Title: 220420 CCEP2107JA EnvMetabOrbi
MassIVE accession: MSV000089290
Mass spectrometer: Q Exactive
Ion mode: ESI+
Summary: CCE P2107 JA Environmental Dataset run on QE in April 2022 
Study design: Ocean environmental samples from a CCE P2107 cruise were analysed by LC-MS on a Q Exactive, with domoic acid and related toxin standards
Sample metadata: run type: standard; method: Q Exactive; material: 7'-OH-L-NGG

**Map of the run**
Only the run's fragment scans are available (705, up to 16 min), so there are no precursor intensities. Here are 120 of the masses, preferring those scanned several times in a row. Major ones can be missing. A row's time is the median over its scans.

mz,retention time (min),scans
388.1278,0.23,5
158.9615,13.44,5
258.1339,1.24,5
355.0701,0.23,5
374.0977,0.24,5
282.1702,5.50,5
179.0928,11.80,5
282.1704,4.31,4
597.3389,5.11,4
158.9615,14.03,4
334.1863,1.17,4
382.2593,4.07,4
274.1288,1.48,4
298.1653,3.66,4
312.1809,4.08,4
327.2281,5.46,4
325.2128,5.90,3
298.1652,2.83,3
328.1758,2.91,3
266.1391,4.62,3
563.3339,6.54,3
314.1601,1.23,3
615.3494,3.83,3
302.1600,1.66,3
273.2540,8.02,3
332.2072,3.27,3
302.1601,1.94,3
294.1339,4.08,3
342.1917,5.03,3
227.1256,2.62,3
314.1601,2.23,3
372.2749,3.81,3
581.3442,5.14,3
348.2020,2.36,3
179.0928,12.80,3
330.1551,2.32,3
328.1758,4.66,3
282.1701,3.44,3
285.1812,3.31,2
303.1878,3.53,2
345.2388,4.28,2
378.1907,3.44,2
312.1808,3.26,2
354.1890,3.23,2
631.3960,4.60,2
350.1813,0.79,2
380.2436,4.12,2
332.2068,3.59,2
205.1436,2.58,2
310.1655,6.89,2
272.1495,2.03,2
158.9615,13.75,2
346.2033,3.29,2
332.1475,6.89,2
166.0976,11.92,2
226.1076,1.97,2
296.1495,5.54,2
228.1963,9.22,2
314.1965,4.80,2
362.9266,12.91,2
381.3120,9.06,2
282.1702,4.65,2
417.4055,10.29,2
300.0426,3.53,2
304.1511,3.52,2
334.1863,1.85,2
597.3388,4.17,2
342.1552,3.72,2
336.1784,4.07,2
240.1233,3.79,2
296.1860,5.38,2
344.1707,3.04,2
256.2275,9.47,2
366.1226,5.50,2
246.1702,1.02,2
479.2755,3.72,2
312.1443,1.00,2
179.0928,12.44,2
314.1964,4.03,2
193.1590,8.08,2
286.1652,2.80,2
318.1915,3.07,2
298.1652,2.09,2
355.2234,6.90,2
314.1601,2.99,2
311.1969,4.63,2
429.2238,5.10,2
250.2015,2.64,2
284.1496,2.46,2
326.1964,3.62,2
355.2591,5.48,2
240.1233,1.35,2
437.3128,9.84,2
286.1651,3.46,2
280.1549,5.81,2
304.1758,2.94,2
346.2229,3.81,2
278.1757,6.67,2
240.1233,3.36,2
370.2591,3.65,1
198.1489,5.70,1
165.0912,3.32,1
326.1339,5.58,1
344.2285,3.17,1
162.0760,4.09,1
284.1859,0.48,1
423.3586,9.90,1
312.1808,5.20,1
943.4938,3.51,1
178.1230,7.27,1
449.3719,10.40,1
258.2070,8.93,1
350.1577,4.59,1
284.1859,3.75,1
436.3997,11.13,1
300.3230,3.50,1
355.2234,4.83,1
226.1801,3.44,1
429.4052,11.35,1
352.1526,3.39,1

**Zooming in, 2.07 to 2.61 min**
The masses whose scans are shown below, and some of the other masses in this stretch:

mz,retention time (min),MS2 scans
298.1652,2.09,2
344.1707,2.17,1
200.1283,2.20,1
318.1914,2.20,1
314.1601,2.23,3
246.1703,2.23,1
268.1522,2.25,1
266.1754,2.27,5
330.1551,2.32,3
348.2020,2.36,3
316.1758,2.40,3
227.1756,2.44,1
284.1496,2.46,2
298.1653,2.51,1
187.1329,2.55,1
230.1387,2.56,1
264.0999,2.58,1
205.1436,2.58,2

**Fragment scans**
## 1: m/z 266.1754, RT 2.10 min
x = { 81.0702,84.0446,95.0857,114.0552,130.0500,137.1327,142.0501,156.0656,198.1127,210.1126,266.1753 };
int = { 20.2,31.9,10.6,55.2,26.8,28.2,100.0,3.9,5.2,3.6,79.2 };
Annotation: The ion is C15H24NO3+.
Assigned peaks: 266.1753 C15H24NO3+ (precursor); 198.1127 C10H16NO3+ loss of C5H8; 142.0501 C6H8NO3+ loss of C9H16; 137.1327 C10H17+ loss of C5H7NO3; 114.0552 C5H8NO2+ loss of C10H16O; 95.0857 C7H11+ loss of C8H13NO3; 84.0446 C4H6NO+ loss of C11H18O2; 81.0702 C6H9+ loss of C9H15NO3

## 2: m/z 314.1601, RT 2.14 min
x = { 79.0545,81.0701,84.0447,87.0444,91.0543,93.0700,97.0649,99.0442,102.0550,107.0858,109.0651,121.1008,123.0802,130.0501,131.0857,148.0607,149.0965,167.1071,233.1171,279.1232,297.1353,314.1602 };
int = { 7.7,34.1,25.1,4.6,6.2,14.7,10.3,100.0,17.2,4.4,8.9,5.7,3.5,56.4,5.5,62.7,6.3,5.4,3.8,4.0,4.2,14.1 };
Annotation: The ion is C15H24NO6+. Likely class: Carboxylic acids and derivatives.
Assigned peaks: 314.1602 C15H24NO6+ (precursor); 279.1232 C15H19O5+ loss of H2O + NH3; 167.1071 C10H15O2+ loss of C5H9NO4; 149.0965 C10H13O+ loss of C5H11NO5; 148.0607 C5H10NO4+ loss of C10H14O2; 131.0857 C10H11+ loss of C5H13NO6; 121.1008 C9H13+ loss of C6H11NO6; 109.0651 C7H9O+; 107.0858 C8H11+; 102.0550 C4H8NO2+; 99.0442 C5H7O2+; 97.0649 C6H9O+; 93.0700 C7H9+; 91.0543 C7H7+; 87.0444 C4H7O2+; 84.0447 C4H6NO+; 81.0701 C6H9+; 79.0545 C6H7+

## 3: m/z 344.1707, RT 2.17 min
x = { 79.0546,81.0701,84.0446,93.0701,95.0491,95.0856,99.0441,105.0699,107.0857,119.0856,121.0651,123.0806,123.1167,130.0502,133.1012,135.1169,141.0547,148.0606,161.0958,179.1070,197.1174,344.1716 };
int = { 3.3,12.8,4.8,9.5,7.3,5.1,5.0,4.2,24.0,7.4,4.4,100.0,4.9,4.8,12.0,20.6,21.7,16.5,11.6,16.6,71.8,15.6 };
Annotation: Ion formula probably C16H26NO7+.
Assigned peaks: 344.1716 C16H26NO7+ (precursor); 197.1174 C11H17O3+ loss of C5H9NO4; 179.1070 C11H15O2+ loss of C5H11NO5; 161.0958 C11H13O+ loss of C5H13NO6; 148.0606 C5H10NO4+ loss of C11H16O3; 141.0547 C7H9O3+; 135.1169 C10H15+; 133.1012 C10H13+; 123.1167 C9H15+; 123.0806 C8H11O+; 121.0651 C8H9O+; 119.0856 C9H11+; 107.0857 C8H11+; 105.0699 C8H9+; 99.0441 C5H7O2+; 95.0856 C7H11+; 95.0491 C6H7O+; 93.0701 C7H9+; 84.0446 C4H6NO+; 81.0701 C6H9+

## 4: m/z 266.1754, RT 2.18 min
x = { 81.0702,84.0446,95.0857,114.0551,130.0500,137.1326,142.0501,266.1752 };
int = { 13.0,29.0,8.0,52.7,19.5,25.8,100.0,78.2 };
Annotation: The ion is C15H24NO3+.
Assigned peaks: 266.1752 C15H24NO3+ (precursor); 142.0501 C6H8NO3+ loss of C9H16; 137.1326 C10H17+ loss of C5H7NO3; 114.0551 C5H8NO2+ loss of C10H16O; 95.0857 C7H11+ loss of C8H13NO3; 84.0446 C4H6NO+ loss of C11H18O2; 81.0702 C6H9+ loss of C9H15NO3

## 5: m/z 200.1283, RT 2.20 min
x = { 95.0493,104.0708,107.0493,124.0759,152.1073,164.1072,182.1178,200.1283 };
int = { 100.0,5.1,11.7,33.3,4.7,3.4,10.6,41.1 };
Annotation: The ion is C10H18NO3+.
Assigned peaks: 200.1283 C10H18NO3+ (precursor); 182.1178 C10H16NO2+ loss of H2O; 152.1073 C9H14NO+ loss of CH4O2; 124.0759 C7H10NO+ loss of C3H8O2; 107.0493 C7H7O+; 104.0708 C4H10NO2+ loss of C6H8O; 95.0493 C6H7O+ loss of C4H11NO2

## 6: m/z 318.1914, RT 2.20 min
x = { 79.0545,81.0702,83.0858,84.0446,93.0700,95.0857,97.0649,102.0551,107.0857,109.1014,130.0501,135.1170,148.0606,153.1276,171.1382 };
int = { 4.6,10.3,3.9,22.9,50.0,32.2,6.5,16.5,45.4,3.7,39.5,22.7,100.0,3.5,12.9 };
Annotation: Ion C15H28NO6+, likely [M+H]+ of C15H27NO6; structure open. Likely class: Carboxylic acids and derivatives.
Chance of each structure for C15H27NO6 [M+H]+: O=C(O)CCC(NC(=O)CCCCCCCCCO)C(=O)O (in silico) (0.04); 3-hydroxydecanoyl glutamic acid, CCCCCCCC(O)CC(=O)NC(CCC(=O)O)C(=O)O (in silico) (0.04); CCCCCC(O)CC(=O)C(C)NC(=O)CCC(O)C(=O)O (0.03); other (0.89)
Assigned peaks: 171.1382 C10H19O2+ loss of C5H9NO4; 148.0606 C5H10NO4+ loss of C10H18O2; 135.1170 C10H15+ loss of C5H13NO6; 107.0857 C8H11+; 102.0551 C4H8NO2+; 97.0649 C6H9O+; 95.0857 C7H11+; 93.0700 C7H9+; 84.0446 C4H6NO+; 81.0702 C6H9+; 79.0545 C6H7+

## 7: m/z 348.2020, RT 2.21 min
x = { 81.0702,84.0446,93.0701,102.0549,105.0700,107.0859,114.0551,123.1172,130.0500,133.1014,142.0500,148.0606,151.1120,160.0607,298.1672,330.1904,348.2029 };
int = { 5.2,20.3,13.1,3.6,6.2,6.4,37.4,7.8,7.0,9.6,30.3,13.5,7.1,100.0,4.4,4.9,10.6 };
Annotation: Ion C16H30NO7+, likely [M+H]+ of C16H29NO7; structure open.
Assigned peaks: 348.2029 C16H30NO7+ (precursor); 160.0607 C6H10NO4+ loss of C10H20O3; 151.1120 C10H15O+ loss of C6H15NO6; 148.0606 C5H10NO4+; 142.0500 C6H8NO3+; 133.1014 C10H13+; 123.1172 C9H15+; 114.0551 C5H8NO2+; 107.0859 C8H11+; 105.0700 C8H9+; 93.0701 C7H9+; 84.0446 C4H6NO+; 81.0702 C6H9+

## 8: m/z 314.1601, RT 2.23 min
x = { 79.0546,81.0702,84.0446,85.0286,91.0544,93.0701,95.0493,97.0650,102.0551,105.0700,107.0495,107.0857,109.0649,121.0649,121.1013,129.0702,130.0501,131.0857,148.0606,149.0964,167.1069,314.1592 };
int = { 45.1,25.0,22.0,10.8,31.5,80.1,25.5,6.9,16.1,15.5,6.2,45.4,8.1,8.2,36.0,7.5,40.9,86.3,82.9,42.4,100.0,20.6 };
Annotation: The ion is C15H24NO6+.
Assigned peaks: 314.1592 C15H24NO6+ (precursor); 167.1069 C10H15O2+ loss of C5H9NO4; 149.0964 C10H13O+ loss of C5H11NO5; 148.0606 C5H10NO4+ loss of C10H14O2; 131.0857 C10H11+ loss of C5H13NO6; 129.0702 C10H9+; 121.1013 C9H13+ loss of C6H11NO6; 121.0649 C8H9O+ loss of C7H15NO5; 109.0649 C7H9O+; 107.0857 C8H11+; 107.0495 C7H7O+; 105.0700 C8H9+; 102.0551 C4H8NO2+; 97.0650 C6H9O+; 95.0493 C6H7O+; 93.0701 C7H9+; 91.0544 C7H7+; 85.0286 C4H5O2+; 84.0446 C4H6NO+; 81.0702 C6H9+; 79.0546 C6H7+

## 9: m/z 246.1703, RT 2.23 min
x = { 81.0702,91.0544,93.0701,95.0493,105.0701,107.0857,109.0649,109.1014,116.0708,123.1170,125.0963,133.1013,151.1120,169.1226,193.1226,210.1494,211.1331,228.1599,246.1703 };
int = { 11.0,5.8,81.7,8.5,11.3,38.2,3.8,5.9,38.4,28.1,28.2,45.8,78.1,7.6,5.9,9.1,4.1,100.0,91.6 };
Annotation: The ion is C12H24NO4+.
Assigned peaks: 246.1703 C12H24NO4+ (precursor); 228.1599 C12H22NO3+ loss of H2O; 211.1331 C12H19O3+ loss of H2O + NH3; 210.1494 C12H20NO2+ loss of 2 H2O; 193.1226 C12H17O2+ loss of 2 H2O + NH3; 169.1226 C10H17O2+ loss of C2H7NO2; 151.1120 C10H15O+; 133.1013 C10H13+; 125.0963 C8H13O+ loss of C4H11NO3; 123.1170 C9H15+ loss of C3H9NO4; 109.1014 C8H13+ loss of C4H11NO4; 107.0857 C8H11+; 105.0701 C8H9+; 95.0493 C6H7O+; 93.0701 C7H9+; 91.0544 C7H7+; 81.0702 C6H9+ loss of C6H15NO4

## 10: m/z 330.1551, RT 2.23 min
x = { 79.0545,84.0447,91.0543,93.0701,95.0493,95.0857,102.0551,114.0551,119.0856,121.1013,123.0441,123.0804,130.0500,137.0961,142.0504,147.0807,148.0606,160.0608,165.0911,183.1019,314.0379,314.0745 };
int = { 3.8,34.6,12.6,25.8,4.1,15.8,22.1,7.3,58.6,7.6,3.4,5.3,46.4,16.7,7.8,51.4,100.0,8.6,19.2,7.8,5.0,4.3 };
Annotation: Ion C15H24NO7+, likely [M+H]+ of C15H23NO7; structure open. Likely class: Carboxylic acids and derivatives.
Assigned peaks: 183.1019 C10H15O3+ loss of C5H9NO4; 165.0911 C10H13O2+ loss of C5H11NO5; 160.0608 C6H10NO4+ loss of C9H14O3; 148.0606 C5H10NO4+ loss of C10H14O3; 147.0807 C10H11O+ loss of C5H13NO6; 142.0504 C6H8NO3+ loss of C9H16O4; 137.0961 C9H13O+ loss of C6H11NO6; 123.0804 C8H11O+; 121.1013 C9H13+; 119.0856 C9H11+; 114.0551 C5H8NO2+; 102.0551 C4H8NO2+; 95.0857 C7H11+; 95.0493 C6H7O+; 93.0701 C7H9+; 91.0543 C7H7+; 84.0447 C4H6NO+

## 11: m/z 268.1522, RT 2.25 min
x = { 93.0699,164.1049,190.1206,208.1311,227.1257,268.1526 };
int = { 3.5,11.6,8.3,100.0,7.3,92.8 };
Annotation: Ion C12H23NNaO4+, likely [M+Na]+ of C12H23NO4; structure open.
Assigned peaks: 268.1526 C12H23NNaO4+ (precursor); 227.1257 C10H20NaO4+ loss of C2H3N; 208.1311 C10H19NNaO2+ loss of C2H4O2; 190.1206 C10H17NNaO+ loss of C2H6O3; 164.1049 C8H15NNaO+ loss of C4H8O3

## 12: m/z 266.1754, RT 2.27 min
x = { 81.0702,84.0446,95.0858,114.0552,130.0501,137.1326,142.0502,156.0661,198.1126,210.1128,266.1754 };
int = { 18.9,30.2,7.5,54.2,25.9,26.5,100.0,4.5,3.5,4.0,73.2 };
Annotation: The ion is C15H24NO3+.
Assigned peaks: 266.1754 C15H24NO3+ (precursor); 210.1128 C11H16NO3+ loss of C4H8; 156.0661 C7H10NO3+ loss of C8H14; 142.0502 C6H8NO3+ loss of C9H16; 137.1326 C10H17+ loss of C5H7NO3; 114.0552 C5H8NO2+ loss of C10H16O; 95.0858 C7H11+ loss of C8H13NO3; 84.0446 C4H6NO+ loss of C11H18O2; 81.0702 C6H9+ loss of C9H15NO3

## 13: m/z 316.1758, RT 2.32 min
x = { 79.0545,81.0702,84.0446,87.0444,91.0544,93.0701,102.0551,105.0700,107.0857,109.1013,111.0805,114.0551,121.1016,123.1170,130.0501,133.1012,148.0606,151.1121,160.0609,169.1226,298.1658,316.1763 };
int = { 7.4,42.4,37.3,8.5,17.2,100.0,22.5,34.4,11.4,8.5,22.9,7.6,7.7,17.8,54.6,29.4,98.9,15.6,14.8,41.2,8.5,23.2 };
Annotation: Ion C15H26NO6+, likely [M+H]+ of C15H25NO6; structure open. Likely class: Carboxylic acids and derivatives.
Assigned peaks: 316.1763 C15H26NO6+ (precursor); 298.1658 C15H24NO5+ loss of H2O; 169.1226 C10H17O2+ loss of C5H9NO4; 160.0609 C6H10NO4+ loss of C9H16O2; 151.1121 C10H15O+ loss of C5H11NO5; 148.0606 C5H10NO4+ loss of C10H16O2; 133.1012 C10H13+ loss of C5H13NO6; 123.1170 C9H15+ loss of C6H11NO6; 121.1016 C9H13+ loss of C6H13NO6; 114.0551 C5H8NO2+; 111.0805 C7H11O+; 109.1013 C8H13+; 107.0857 C8H11+; 105.0700 C8H9+; 102.0551 C4H8NO2+; 93.0701 C7H9+; 91.0544 C7H7+; 87.0444 C4H7O2+; 84.0446 C4H6NO+; 81.0702 C6H9+; 79.0545 C6H7+

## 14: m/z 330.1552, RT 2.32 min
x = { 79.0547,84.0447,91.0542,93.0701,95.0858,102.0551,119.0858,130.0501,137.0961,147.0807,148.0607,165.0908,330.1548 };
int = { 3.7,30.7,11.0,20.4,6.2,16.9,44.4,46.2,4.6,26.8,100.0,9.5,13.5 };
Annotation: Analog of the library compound (CC(=CCNC(CCC(=O)O)C(=O)O)CCC=C(C)C(=O)O); mass difference +15.9949, +O. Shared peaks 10, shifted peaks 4. Formula C15H23NO7, [M+H]+. Treat the relationship as a lead only.
Assigned peaks: 330.1548 C15H24NO7+ (precursor); 165.0908 C10H13O2+ loss of C5H11NO5; 148.0607 C5H10NO4+ loss of C10H14O3; 147.0807 C10H11O+ loss of C5H13NO6; 137.0961 C9H13O+ loss of C6H11NO6; 102.0551 C4H8NO2+; 95.0858 C7H11+; 93.0701 C7H9+; 91.0542 C7H7+; 84.0447 C4H6NO+; 79.0547 C6H7+

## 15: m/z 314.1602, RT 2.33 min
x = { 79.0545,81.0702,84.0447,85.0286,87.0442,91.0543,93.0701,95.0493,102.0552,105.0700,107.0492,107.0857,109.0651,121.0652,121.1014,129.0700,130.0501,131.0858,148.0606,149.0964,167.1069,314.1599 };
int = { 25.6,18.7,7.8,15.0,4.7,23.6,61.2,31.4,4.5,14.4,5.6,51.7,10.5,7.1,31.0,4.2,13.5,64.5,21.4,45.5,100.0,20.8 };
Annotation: The ion is C15H24NO6+.
Assigned peaks: 314.1599 C15H24NO6+ (precursor); 167.1069 C10H15O2+ loss of C5H9NO4; 149.0964 C10H13O+ loss of C5H11NO5; 148.0606 C5H10NO4+ loss of C10H14O2; 131.0858 C10H11+ loss of C5H13NO6; 129.0700 C10H9+; 121.1014 C9H13+ loss of C6H11NO6; 121.0652 C8H9O+ loss of C7H15NO5; 109.0651 C7H9O+; 107.0857 C8H11+; 107.0492 C7H7O+; 105.0700 C8H9+; 102.0552 C4H8NO2+; 95.0493 C6H7O+; 93.0701 C7H9+; 91.0543 C7H7+; 87.0442 C4H7O2+; 85.0286 C4H5O2+; 84.0447 C4H6NO+; 81.0702 C6H9+; 79.0545 C6H7+

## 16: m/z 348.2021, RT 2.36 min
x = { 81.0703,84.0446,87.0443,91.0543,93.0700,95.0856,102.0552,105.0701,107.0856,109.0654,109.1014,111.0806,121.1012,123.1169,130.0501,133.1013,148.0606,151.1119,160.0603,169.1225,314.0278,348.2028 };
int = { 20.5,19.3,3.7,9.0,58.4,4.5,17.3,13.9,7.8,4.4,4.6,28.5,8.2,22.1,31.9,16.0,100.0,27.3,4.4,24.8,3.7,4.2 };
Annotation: Ion formula probably C16H30NO7+.
Assigned peaks: 348.2028 C16H30NO7+ (precursor); 169.1225 C10H17O2+ loss of C6H13NO5; 160.0603 C6H10NO4+ loss of C10H20O3; 151.1119 C10H15O+ loss of C6H15NO6; 148.0606 C5H10NO4+; 133.1013 C10H13+; 123.1169 C9H15+; 121.1012 C9H13+; 111.0806 C7H11O+; 109.1014 C8H13+; 109.0654 C7H9O+; 107.0856 C8H11+; 105.0701 C8H9+; 102.0552 C4H8NO2+; 95.0856 C7H11+; 93.0700 C7H9+; 91.0543 C7H7+; 84.0446 C4H6NO+; 81.0703 C6H9+

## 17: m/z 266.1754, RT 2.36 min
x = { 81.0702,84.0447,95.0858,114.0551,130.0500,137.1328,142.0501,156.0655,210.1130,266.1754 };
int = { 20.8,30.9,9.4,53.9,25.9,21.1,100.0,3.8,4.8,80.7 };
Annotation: The ion is C15H24NO3+.
Assigned peaks: 266.1754 C15H24NO3+ (precursor); 210.1130 C11H16NO3+ loss of C4H8; 142.0501 C6H8NO3+ loss of C9H16; 137.1328 C10H17+ loss of C5H7NO3; 114.0551 C5H8NO2+ loss of C10H16O; 95.0858 C7H11+ loss of C8H13NO3; 84.0447 C4H6NO+ loss of C11H18O2; 81.0702 C6H9+ loss of C9H15NO3

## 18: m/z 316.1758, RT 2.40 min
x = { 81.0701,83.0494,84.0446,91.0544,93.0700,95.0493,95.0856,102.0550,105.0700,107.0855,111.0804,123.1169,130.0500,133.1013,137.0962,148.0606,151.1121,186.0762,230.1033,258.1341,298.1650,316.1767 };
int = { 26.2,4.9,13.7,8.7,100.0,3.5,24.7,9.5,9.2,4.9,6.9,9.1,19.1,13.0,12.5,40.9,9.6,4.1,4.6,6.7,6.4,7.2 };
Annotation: Level 3: related to the [M+H]+ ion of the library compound, CC(=CCNC(CCC(=O)O)C(=O)O)CCC=C(C)C(=O)O, with +H2 (+2.0157 Da). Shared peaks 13, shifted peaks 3. Ion C15H26NO6+, neutral C15H25NO6. The formula is firmer than the structure.
Assigned peaks: 316.1767 C15H26NO6+ (precursor); 151.1121 C10H15O+ loss of C5H11NO5; 148.0606 C5H10NO4+ loss of C10H16O2; 133.1013 C10H13+ loss of C5H13NO6; 123.1169 C9H15+ loss of C6H11NO6; 111.0804 C7H11O+; 107.0855 C8H11+; 105.0700 C8H9+; 102.0550 C4H8NO2+; 95.0856 C7H11+; 95.0493 C6H7O+; 93.0700 C7H9+; 91.0544 C7H7+; 84.0446 C4H6NO+; 81.0701 C6H9+

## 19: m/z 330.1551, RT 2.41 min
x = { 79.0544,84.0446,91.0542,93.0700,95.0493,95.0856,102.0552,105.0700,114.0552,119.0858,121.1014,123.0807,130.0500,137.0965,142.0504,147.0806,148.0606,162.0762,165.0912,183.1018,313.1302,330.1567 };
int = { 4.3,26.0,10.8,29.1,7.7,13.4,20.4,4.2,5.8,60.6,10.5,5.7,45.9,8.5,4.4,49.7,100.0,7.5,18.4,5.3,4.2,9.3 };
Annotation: Ion C15H24NO7+, likely [M+H]+ of C15H23NO7; structure open. Likely class: Carboxylic acids and derivatives.
Assigned peaks: 330.1567 C15H24NO7+ (precursor); 183.1018 C10H15O3+ loss of C5H9NO4; 165.0912 C10H13O2+ loss of C5H11NO5; 162.0762 C6H12NO4+ loss of C9H12O3; 148.0606 C5H10NO4+ loss of C10H14O3; 147.0806 C10H11O+ loss of C5H13NO6; 142.0504 C6H8NO3+ loss of C9H16O4; 137.0965 C9H13O+ loss of C6H11NO6; 123.0807 C8H11O+; 121.1014 C9H13+; 119.0858 C9H11+; 114.0552 C5H8NO2+; 105.0700 C8H9+; 102.0552 C4H8NO2+; 95.0856 C7H11+; 95.0493 C6H7O+; 93.0700 C7H9+; 91.0542 C7H7+; 84.0446 C4H6NO+; 79.0544 C6H7+

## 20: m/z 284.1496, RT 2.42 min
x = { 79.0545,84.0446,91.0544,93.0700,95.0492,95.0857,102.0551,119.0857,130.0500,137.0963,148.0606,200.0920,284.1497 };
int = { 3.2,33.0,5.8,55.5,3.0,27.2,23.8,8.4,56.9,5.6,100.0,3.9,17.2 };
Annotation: Level 3: related to the [M+H]+ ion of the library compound, CC(=CCNC(CCC(=O)O)C(=O)O)CCC=C(C)C(=O)O, with -CH2O (-30.0106 Da). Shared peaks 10, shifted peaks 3. Formula C14H21NO5, [M+H]+. The link is tentative.
Assigned peaks: 284.1497 C14H22NO5+ (precursor); 148.0606 C5H10NO4+ loss of C9H12O; 137.0963 C9H13O+ loss of C5H9NO4; 119.0857 C9H11+ loss of C5H11NO5; 102.0551 C4H8NO2+ loss of C10H14O3; 95.0857 C7H11+ loss of C7H11NO5; 95.0492 C6H7O+ loss of C8H15NO4; 93.0700 C7H9+ loss of C7H13NO5; 91.0544 C7H7+ loss of C7H15NO5; 84.0446 C4H6NO+; 79.0545 C6H7+

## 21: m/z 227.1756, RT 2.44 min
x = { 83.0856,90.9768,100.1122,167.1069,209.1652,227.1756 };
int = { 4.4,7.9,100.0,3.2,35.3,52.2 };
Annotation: The ion is C12H23N2O2+.
Assigned peaks: 227.1756 C12H23N2O2+ (precursor); 209.1652 C12H21N2O+ loss of H2O; 100.1122 C6H14N+ loss of C6H9NO2; 83.0856 C6H11+ loss of C6H12N2O2

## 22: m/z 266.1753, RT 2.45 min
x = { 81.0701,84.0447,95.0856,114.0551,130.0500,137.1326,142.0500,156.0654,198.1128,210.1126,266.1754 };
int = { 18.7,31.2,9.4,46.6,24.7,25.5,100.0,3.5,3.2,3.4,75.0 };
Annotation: The ion is C15H24NO3+.
Assigned peaks: 266.1754 C15H24NO3+ (precursor); 142.0500 C6H8NO3+ loss of C9H16; 137.1326 C10H17+ loss of C5H7NO3; 114.0551 C5H8NO2+ loss of C10H16O; 95.0856 C7H11+ loss of C8H13NO3; 84.0447 C4H6NO+ loss of C11H18O2; 81.0701 C6H9+ loss of C9H15NO3

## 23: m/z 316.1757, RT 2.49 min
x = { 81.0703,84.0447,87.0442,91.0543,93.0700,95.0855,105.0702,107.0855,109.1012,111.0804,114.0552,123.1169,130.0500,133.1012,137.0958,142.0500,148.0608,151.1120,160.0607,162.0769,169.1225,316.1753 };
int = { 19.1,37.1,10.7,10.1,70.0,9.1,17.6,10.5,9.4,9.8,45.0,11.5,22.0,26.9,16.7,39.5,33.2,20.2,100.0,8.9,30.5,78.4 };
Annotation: Ion C15H26NO6+, likely [M+H]+ of C15H25NO6; structure open. Likely class: Carboxylic acids and derivatives.
Assigned peaks: 316.1753 C15H26NO6+ (precursor); 169.1225 C10H17O2+ loss of C5H9NO4; 162.0769 C6H12NO4+ loss of C9H14O2; 160.0607 C6H10NO4+ loss of C9H16O2; 151.1120 C10H15O+ loss of C5H11NO5; 148.0608 C5H10NO4+ loss of C10H16O2; 142.0500 C6H8NO3+ loss of C9H18O3; 137.0958 C9H13O+ loss of C6H13NO5; 133.1012 C10H13+ loss of C5H13NO6; 123.1169 C9H15+ loss of C6H11NO6; 114.0552 C5H8NO2+; 111.0804 C7H11O+; 109.1012 C8H13+; 107.0855 C8H11+; 105.0702 C8H9+; 95.0855 C7H11+; 93.0700 C7H9+; 91.0543 C7H7+; 87.0442 C4H7O2+; 84.0447 C4H6NO+; 81.0703 C6H9+

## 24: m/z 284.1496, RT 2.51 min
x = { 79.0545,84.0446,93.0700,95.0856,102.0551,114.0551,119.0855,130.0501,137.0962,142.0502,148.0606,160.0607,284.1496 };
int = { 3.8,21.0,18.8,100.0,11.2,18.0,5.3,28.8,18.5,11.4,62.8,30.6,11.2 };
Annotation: The ion is C14H22NO5+. Likely class: Carboxylic acids and derivatives.
Assigned peaks: 284.1496 C14H22NO5+ (precursor); 160.0607 C6H10NO4+ loss of C8H12O; 148.0606 C5H10NO4+ loss of C9H12O; 142.0502 C6H8NO3+ loss of C8H14O2; 137.0962 C9H13O+ loss of C5H9NO4; 119.0855 C9H11+ loss of C5H11NO5; 114.0551 C5H8NO2+ loss of C9H14O3; 102.0551 C4H8NO2+ loss of C10H14O3; 95.0856 C7H11+ loss of C7H11NO5; 93.0700 C7H9+ loss of C7H13NO5; 84.0446 C4H6NO+

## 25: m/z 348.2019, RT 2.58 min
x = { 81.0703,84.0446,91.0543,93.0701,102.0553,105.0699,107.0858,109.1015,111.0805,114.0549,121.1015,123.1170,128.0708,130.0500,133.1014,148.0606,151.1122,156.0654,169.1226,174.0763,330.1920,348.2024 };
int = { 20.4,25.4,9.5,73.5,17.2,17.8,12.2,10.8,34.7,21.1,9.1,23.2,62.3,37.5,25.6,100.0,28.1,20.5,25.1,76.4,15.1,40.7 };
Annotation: Ion formula probably C16H30NO7+.
Assigned peaks: 348.2024 C16H30NO7+ (precursor); 330.1920 C16H28NO6+ loss of H2O; 174.0763 C7H12NO4+ loss of C9H18O3; 169.1226 C10H17O2+ loss of C6H13NO5; 156.0654 C7H10NO3+ loss of C9H20O4; 151.1122 C10H15O+ loss of C6H15NO6; 148.0606 C5H10NO4+; 133.1014 C10H13+; 128.0708 C6H10NO2+; 123.1170 C9H15+; 121.1015 C9H13+; 114.0549 C5H8NO2+; 111.0805 C7H11O+; 109.1015 C8H13+; 107.0858 C8H11+; 105.0699 C8H9+; 102.0553 C4H8NO2+; 93.0701 C7H9+; 91.0543 C7H7+; 84.0446 C4H6NO+; 81.0703 C6H9+

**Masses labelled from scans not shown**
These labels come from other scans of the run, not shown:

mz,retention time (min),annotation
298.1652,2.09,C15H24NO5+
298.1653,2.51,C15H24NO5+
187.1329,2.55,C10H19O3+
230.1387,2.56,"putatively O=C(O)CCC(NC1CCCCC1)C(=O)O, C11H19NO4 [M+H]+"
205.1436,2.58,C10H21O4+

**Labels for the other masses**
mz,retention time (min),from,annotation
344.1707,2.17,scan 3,tentatively C16H26NO7+
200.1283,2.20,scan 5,C10H18NO3+
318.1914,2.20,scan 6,probably C15H27NO6 [M+H]+
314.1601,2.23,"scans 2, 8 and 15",C15H24NO6+
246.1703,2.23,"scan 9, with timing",probably [M+H]+ of the molecule that gives 268.1522 (C12H23NO4)
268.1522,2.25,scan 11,probably C12H23NO4 [M+Na]+
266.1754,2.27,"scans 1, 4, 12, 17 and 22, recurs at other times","C15H24NO3+ (perhaps background, or a peak's tail)"
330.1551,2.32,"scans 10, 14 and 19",probably C15H23NO7 [M+H]+
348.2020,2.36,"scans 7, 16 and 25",probably C16H29NO7 [M+H]+
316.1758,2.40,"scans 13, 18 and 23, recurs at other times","probably C15H25NO6 [M+H]+ (perhaps background, or a peak's tail)"
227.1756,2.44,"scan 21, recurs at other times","C12H23N2O2+ (perhaps background, or a peak's tail)"
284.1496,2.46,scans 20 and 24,probably C14H21NO5 [M+H]+
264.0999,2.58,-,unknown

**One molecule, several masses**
- At 2.25 min, 2 masses probably come from one molecule, C12H23NO4: 268.1522 [M+Na]+ and 246.1703 [M+H]+.